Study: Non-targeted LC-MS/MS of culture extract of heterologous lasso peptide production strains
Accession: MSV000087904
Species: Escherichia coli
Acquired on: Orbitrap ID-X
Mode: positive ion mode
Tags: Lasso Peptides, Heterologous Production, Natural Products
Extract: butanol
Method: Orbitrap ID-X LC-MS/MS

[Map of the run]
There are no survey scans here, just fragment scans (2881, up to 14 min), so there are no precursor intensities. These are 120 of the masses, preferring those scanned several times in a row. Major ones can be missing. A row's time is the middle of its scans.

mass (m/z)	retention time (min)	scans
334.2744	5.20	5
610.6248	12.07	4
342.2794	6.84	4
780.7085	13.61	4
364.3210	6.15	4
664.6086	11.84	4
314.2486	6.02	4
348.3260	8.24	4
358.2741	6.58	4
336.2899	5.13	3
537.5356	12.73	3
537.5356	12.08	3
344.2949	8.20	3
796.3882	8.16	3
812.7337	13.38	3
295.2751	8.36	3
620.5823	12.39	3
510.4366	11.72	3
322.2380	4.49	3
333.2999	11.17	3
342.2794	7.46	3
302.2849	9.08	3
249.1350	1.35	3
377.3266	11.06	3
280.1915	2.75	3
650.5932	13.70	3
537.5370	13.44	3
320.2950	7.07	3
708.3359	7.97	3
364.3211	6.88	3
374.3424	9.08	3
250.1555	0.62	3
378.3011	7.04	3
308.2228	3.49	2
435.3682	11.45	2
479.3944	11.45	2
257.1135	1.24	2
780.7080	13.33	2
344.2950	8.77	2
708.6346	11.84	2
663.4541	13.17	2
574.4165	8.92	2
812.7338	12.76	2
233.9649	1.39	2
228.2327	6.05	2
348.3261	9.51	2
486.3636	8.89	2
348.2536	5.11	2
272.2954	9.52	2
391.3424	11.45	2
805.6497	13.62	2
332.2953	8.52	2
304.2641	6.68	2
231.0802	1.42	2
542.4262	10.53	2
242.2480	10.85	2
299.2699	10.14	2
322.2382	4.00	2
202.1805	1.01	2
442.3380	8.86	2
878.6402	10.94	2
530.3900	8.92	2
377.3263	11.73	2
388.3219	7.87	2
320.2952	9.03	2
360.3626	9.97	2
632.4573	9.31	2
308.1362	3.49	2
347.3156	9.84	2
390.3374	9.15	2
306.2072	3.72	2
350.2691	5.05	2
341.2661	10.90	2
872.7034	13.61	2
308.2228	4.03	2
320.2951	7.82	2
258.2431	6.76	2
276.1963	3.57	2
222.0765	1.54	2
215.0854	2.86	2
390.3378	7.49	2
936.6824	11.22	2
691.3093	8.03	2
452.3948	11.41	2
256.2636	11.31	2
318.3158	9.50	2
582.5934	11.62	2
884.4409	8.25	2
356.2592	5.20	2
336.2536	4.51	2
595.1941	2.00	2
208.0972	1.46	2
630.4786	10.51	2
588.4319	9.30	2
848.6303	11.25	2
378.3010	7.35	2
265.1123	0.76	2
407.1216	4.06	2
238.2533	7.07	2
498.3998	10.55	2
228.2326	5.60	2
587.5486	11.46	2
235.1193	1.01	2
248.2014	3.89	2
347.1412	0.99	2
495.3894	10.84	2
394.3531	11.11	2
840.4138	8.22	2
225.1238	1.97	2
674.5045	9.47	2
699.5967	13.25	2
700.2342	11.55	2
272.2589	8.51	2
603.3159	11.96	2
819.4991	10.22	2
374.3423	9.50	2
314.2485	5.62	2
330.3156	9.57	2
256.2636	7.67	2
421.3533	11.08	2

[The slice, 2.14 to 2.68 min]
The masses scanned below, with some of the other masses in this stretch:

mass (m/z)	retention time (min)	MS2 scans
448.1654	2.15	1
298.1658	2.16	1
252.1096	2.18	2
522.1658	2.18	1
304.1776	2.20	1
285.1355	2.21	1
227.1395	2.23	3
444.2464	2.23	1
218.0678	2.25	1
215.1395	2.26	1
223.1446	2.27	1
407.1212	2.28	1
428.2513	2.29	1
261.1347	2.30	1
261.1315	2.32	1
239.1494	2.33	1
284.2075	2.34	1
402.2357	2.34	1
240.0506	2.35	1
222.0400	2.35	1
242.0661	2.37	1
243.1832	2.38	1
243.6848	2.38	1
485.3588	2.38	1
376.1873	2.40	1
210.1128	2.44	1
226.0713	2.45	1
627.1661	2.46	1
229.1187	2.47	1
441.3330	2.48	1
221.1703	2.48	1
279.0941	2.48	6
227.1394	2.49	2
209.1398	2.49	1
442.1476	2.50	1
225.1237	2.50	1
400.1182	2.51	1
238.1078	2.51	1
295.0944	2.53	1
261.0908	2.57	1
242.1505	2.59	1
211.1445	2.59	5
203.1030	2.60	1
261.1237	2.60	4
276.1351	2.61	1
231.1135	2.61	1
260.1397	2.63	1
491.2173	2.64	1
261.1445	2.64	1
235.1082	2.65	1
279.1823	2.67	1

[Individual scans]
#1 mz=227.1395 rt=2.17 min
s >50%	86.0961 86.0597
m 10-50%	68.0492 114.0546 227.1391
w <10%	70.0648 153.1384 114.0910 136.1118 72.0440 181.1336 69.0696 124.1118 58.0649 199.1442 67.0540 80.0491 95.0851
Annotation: Marker ions: 86.0961 leucine/isoleucine immonium, 70.0648 pyrrolinium (proline/pyrrolidine immonium). Formula C11H18N2O3, ion [M+H]+. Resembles cyclo(L-Leu-L-4-Hyp) (CC(C)CC1NC(=O)C2CC(O)CN2C1=O) but not peak for peak; possibly an isomer.

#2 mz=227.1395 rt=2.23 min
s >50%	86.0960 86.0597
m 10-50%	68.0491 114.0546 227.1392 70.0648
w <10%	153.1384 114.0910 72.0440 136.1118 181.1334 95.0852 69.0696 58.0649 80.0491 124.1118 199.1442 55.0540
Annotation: C11H18N2O3, [M+H]+: cyclo(L-Leu-L-4-Hyp) or an isomer (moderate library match). C12CC(O)CN1C(=O)C(CC(C)C)NC2=O

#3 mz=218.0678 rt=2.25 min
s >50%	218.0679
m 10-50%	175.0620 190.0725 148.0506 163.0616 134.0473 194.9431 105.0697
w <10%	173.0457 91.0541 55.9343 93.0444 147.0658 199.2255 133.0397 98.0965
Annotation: C9H8N5O2+; most likely C9H7N5O2 as [M+H]+. No structure assigned. (p = 0.89)

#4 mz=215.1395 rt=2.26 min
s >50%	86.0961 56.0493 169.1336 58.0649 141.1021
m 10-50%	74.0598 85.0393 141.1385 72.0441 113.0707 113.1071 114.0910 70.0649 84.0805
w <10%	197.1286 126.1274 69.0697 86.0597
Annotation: Fragments: 86.0961 C5H12N+, 56.0493 C3H6N+. C10H19N2O3+; most likely C10H18N2O3 as [M+H]+. No structure assigned. (p = 0.97)

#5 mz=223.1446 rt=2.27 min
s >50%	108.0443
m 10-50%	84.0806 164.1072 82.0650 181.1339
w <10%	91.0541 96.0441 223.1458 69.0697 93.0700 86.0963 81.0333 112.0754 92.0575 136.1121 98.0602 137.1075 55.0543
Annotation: Composition C12H19N2O2+; not identified further. (p = 0.94)

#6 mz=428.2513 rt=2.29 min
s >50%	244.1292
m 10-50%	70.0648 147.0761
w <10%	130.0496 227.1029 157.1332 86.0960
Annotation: Fragment formulas: 244.1292 C10H18N3O4+, 147.0761 C5H11N2O3+, 70.0648 C4H8N+. C19H34N5O6+; most likely C19H33N5O6 as [M+H]+. No structure assigned. (p = 1.00).
Structure candidates for C19H33N5O6 [M+H]+, most likely first: CCC(C)C(NC(=O)C(C)N)C(=O)N1CCCC1C(=O)NC(CCC(N)=O)C(=O)O (in silico) (10%); CC(C)CC(NC(=O)C(C)N)C(=O)N1CCCC1C(=O)NC(CCC(N)=O)C(=O)O (in silico) (7%); none of these (83%)

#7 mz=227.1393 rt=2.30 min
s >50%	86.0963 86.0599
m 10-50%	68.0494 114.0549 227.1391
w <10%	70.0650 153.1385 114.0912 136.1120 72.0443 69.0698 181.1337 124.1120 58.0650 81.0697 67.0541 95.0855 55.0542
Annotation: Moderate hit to cyclo(L-Leu-L-4-Hyp), CC(C)CC1NC(=O)C2CC(O)CN2C1=O; C11H18N2O3 as [M+H]+. The formula is firmer than the structure.

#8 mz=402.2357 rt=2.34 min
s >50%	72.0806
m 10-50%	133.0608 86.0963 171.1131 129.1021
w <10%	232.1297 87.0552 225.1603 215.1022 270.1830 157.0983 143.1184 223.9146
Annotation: Peaks explained: 171.1131 C8H15N2O2+, 133.0608 C4H9N2O3+, 86.0963 C5H12N+, 72.0806 C4H10N+. C17H32N5O6+; most likely C17H31N5O6 as [M+H]+. No structure assigned. (p = 0.99).
Structure candidates for C17H31N5O6 [M+H]+, most likely first: CCC(C)C(N)C(=O)NCC(=O)NC(C(=O)NC(CC(N)=O)C(=O)O)C(C)C (in silico) (10%); CC(C)CC(N)C(=O)NCC(=O)NC(C(=O)NC(CC(N)=O)C(=O)O)C(C)C (in silico) (6%); none of these (84%)

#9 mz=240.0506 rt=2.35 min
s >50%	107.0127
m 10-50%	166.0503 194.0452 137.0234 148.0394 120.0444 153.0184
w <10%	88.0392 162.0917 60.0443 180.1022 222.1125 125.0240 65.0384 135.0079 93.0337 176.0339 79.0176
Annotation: Composition C10H10NO6+; not identified further. (p = 1.00)

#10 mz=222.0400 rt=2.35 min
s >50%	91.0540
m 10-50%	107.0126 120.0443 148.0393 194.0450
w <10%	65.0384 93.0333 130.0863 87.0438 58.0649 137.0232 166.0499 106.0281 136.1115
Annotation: Composition C10H8NO5+; not identified further. (p = 0.99)

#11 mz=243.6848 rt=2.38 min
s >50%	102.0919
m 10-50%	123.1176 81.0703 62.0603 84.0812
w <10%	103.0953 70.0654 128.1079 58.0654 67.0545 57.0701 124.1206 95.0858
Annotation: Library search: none. No formula scored well.

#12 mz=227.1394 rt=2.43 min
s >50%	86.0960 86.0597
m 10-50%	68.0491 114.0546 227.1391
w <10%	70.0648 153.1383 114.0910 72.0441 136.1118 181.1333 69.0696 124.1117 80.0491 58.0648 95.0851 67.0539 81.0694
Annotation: Assigned product ions: 86.0960 C5H12N+, 86.0597 C4H8NO+. Formula C11H18N2O3, ion [M+H]+. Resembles cyclo(L-Leu-L-4-Hyp) (CC(C)CC1NC(=O)C2CC(O)CN2C1=O) but not peak for peak; possibly an isomer.

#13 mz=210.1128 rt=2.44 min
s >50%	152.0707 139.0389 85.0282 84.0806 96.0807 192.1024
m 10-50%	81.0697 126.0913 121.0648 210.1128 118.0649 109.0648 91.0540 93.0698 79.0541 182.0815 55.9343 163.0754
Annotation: C11H16NO3+; most likely C11H15NO3 as [M+H]+. No structure assigned. (p = 0.93)

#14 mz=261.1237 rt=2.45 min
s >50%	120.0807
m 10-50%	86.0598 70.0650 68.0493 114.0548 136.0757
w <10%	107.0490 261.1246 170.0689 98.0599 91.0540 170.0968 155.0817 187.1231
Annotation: C14H17N2O3+; most likely C14H16N2O3 as [M+H]+. No structure assigned. (p = 0.94)

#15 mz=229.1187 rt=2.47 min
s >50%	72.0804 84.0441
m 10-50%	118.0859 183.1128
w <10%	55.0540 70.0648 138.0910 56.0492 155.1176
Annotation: Peaks explained: 84.0441 C4H6NO+, 72.0804 C4H10N+. Composition C10H17N2O4+; not identified further. (p = 1.00).
Structure candidates for C10H16N2O4 [M+H]+, most likely first: Pyroglutamylvaline, CC(C)C(NC(=O)C1CCC(=O)N1)C(=O)O (29%); 3-(3,6-dioxo-5-propan-2-ylpiperazin-2-yl)propanoic acid, CC(C)C1NC(=O)C(CCC(=O)O)NC1=O (7%); none of these (64%)

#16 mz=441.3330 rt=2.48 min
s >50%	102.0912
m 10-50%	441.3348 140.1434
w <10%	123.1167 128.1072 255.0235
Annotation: C24H45N2O5+; most likely C24H44N2O5 as [M+H]+. No structure assigned. (p = 0.89).
Structure candidates for C24H44N2O5 [M+H]+, most likely first: CC1(C)CC(OC(=O)CCC(=O)OC2CC(C)(C)N(CCO)C(C)(C)C2)CC(C)(C)N1 (in silico) (16%); none of these (84%)

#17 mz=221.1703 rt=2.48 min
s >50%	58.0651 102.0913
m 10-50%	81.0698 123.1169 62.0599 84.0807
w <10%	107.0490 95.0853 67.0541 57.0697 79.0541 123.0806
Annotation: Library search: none. No formula scored well.

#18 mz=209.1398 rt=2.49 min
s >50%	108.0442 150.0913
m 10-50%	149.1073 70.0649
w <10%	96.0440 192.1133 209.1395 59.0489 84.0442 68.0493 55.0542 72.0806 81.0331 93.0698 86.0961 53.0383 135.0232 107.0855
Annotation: Assigned product ions: 150.0913 C9H12NO+, 149.1073 C9H13N2+, 108.0442 C6H6NO+, 70.0649 C4H8N+. Composition C10H17N4O+; not identified further. (p = 0.94)

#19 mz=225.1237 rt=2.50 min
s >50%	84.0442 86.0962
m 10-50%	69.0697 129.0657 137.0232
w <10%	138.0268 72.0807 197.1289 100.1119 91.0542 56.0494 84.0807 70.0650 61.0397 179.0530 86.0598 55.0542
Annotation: Composition C11H17N2O3+; not identified further. (p = 1.00)

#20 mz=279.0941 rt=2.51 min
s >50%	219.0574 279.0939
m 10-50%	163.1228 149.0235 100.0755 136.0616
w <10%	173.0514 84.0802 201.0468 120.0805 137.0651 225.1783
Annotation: Composition C18H16OP+; not identified further. This scan alone may not settle the call. Some main peaks are unassigned, so the spectrum may be mixed.

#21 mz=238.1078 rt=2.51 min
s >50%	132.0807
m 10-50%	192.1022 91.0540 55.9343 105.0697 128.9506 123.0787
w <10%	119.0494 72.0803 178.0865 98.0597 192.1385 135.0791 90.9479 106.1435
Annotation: Fragment formulas: 192.1022 C11H14NO2+, 132.0807 C9H10N+, 91.0540 C7H7+. C12H16NO4+; most likely C12H15NO4 as [M+H]+. No structure assigned. (p = 0.96)

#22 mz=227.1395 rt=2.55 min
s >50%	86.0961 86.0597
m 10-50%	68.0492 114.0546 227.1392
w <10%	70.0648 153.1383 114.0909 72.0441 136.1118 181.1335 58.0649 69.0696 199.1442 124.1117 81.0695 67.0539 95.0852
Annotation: Formula C11H18N2O3, ion [M+H]+. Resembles cyclo(L-Leu-L-4-Hyp) (CC(C)CC1NC(=O)C2CC(O)CN2C1=O) but not peak for peak; possibly an isomer.

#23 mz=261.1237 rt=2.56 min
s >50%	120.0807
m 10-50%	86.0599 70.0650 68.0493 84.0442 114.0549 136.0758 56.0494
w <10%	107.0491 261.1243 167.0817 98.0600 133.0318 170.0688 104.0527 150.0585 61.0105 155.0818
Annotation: Composition C14H17N2O3+; not identified further. (p = 1.00)

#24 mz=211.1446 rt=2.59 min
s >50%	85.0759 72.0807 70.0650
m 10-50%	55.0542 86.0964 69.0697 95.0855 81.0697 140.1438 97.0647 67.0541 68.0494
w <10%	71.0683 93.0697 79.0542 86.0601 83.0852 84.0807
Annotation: Assigned product ions: 85.0759 C4H9N2+, 72.0807 C4H10N+, 70.0650 C4H8N+, 55.0542 C4H7+. Composition C11H19N2O2+; not identified further. (p = 0.99)

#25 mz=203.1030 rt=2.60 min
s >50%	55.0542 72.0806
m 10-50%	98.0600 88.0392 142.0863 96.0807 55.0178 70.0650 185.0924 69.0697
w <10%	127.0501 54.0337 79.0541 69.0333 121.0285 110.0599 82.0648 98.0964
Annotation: Fragment formulas: 142.0863 C7H12NO2+, 98.0600 C5H8NO+, 96.0807 C6H10N+, 88.0392 C3H6NO2+, 72.0806 C4H10N+, 55.0542 C4H7+. C8H15N2O4+; most likely C8H14N2O4 as [M+H]+. No structure assigned. (p = 0.70)

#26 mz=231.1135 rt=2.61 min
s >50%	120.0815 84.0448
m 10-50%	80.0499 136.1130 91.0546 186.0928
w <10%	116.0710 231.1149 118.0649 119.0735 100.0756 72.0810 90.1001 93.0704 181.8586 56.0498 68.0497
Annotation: Assigned ions: 120.0815 C8H10N+, 84.0448 C4H6NO+, 80.0499 C5H6N+. Composition C13H15N2O2+; not identified further. (p = 0.99) Likely class: Carboxylic acids and derivatives.

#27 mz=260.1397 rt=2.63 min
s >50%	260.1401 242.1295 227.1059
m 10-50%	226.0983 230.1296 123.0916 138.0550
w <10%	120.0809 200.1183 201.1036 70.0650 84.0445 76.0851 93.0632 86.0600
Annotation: Peaks explained: 242.1295 C14H16N3O+, 138.0550 C7H8NO2+, 123.0916 C7H11N2+, 120.0809 C8H10N+. C14H18N3O2+; most likely C14H17N3O2 as [M+H]+. No structure assigned. (p = 0.95)

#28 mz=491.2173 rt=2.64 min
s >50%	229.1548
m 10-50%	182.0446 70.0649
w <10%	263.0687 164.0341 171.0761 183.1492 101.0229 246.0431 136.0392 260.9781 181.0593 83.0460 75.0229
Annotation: Assigned product ions: 229.1548 C11H21N2O3+, 182.0446 C8H8NO4+, 164.0341 C8H6NO3+, 70.0649 C4H8N+. Composition C20H35N4O8S+; not identified further. (p = 1.00) Likely class: Polypeptides.

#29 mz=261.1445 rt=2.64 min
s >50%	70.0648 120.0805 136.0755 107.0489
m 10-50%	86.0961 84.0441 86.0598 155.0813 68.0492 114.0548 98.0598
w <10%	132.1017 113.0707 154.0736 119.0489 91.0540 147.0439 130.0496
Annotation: Tentatively gamma-Glutamylleucine, CC(C)CC(NC(=O)CCC(N)C(=O)O)C(=O)O or a related isomer (C11H20N2O5, [M+H]+). (p = 0.66).
Structure candidates for C11H20N2O5 [M+H]+, most likely first: gamma-Glutamylleucine, CC(C)CC(NC(=O)CCC(N)C(=O)O)C(=O)O (22%); gamma-Glu-Ile, CCC(C)C(NC(=O)CCC(N)C(=O)O)C(=O)O (5%); none of these (73%)

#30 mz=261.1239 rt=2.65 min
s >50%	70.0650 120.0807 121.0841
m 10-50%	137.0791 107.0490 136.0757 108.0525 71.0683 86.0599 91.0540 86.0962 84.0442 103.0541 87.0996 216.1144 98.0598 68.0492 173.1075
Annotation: [M+H]+ of C14H16N2O3: cyclo(tyrosyl-prolyl), O=C1NC(Cc2ccc(O)cc2)C(=O)N2CCCC12, or an isomer much like it. (p = 0.95).
Structure candidates for C14H16N2O3 [M+H]+, most likely first: cyclo(tyrosyl-prolyl), O=C1NC(Cc2ccc(O)cc2)C(=O)N2CCCC12 (38%); O=C1NC2CCCN(C2=O)C1Cc1ccc(O)cc1 (4%); none of these (58%)

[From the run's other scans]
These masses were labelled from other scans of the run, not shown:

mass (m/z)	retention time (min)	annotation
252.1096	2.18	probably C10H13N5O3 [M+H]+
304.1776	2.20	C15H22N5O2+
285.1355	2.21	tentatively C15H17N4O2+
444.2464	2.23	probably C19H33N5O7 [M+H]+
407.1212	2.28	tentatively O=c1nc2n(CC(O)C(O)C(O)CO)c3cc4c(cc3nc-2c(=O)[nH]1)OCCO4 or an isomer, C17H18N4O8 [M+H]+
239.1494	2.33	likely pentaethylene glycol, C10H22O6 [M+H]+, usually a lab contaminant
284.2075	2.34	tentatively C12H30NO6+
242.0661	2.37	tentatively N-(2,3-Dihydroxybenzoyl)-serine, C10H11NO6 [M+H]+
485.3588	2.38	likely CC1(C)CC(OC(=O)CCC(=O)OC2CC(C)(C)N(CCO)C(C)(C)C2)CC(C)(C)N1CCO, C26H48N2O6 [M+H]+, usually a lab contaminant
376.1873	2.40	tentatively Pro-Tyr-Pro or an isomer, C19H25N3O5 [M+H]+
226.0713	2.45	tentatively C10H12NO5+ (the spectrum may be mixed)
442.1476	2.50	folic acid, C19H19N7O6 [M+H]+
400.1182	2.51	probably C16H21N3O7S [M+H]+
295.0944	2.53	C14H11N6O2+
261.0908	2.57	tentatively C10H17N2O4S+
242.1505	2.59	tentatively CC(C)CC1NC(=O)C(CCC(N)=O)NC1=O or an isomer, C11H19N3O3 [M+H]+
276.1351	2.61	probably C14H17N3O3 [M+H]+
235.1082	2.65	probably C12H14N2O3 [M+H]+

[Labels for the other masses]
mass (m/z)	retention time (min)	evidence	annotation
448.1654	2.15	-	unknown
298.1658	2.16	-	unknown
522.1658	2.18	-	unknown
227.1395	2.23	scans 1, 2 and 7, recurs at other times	tentatively cyclo(L-Leu-L-4-Hyp) or an isomer, C11H18N2O3 [M+H]+ (perhaps background, or a peak's tail)
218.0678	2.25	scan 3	probably C9H7N5O2 [M+H]+
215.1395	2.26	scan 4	probably C10H18N2O3 [M+H]+
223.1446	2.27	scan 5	C12H19N2O2+
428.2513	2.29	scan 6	probably C19H33N5O6 [M+H]+
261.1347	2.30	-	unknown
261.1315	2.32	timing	probably [M+Na]+ of the molecule that gives 239.1494 (likely pentaethylene glycol), usually a lab contaminant
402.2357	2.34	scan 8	probably C17H31N5O6 [M+H]+
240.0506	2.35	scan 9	C10H10NO6+
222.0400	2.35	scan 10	C10H8NO5+
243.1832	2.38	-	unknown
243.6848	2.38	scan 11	unknown
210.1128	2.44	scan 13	probably C11H15NO3 [M+H]+
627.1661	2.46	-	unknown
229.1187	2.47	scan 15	C10H17N2O4+
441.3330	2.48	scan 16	probably C24H44N2O5 [M+H]+
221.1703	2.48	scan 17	unknown
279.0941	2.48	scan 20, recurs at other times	probably C18H16OP+ (the spectrum may be mixed) (perhaps background, or a peak's tail)
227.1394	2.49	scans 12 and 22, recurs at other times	tentatively cyclo(L-Leu-L-4-Hyp) or an isomer, C11H18N2O3 [M+H]+ (perhaps background, or a peak's tail)
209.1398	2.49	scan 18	C10H17N4O+
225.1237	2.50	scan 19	C11H17N2O3+
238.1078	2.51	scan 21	probably C12H15NO4 [M+H]+
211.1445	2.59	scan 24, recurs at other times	C11H19N2O2+ (perhaps background, or a peak's tail)
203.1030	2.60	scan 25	probably C8H14N2O4 [M+H]+
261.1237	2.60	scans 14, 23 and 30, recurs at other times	cyclo(tyrosyl-prolyl) or an isomer, C14H16N2O3 [M+H]+ (perhaps background, or a peak's tail)
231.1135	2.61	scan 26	C13H15N2O2+
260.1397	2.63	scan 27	probably C14H17N3O2 [M+H]+
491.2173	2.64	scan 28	C20H35N4O8S+
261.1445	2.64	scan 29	tentatively gamma-Glutamylleucine or an isomer, C11H20N2O5 [M+H]+
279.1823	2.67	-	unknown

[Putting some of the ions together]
- At 2.33 min, 2 masses probably come from one molecule, likely pentaethylene glycol (C10H22O6), usually a lab contaminant: 239.1494 [M+H]+ and 261.1315 [M+Na]+.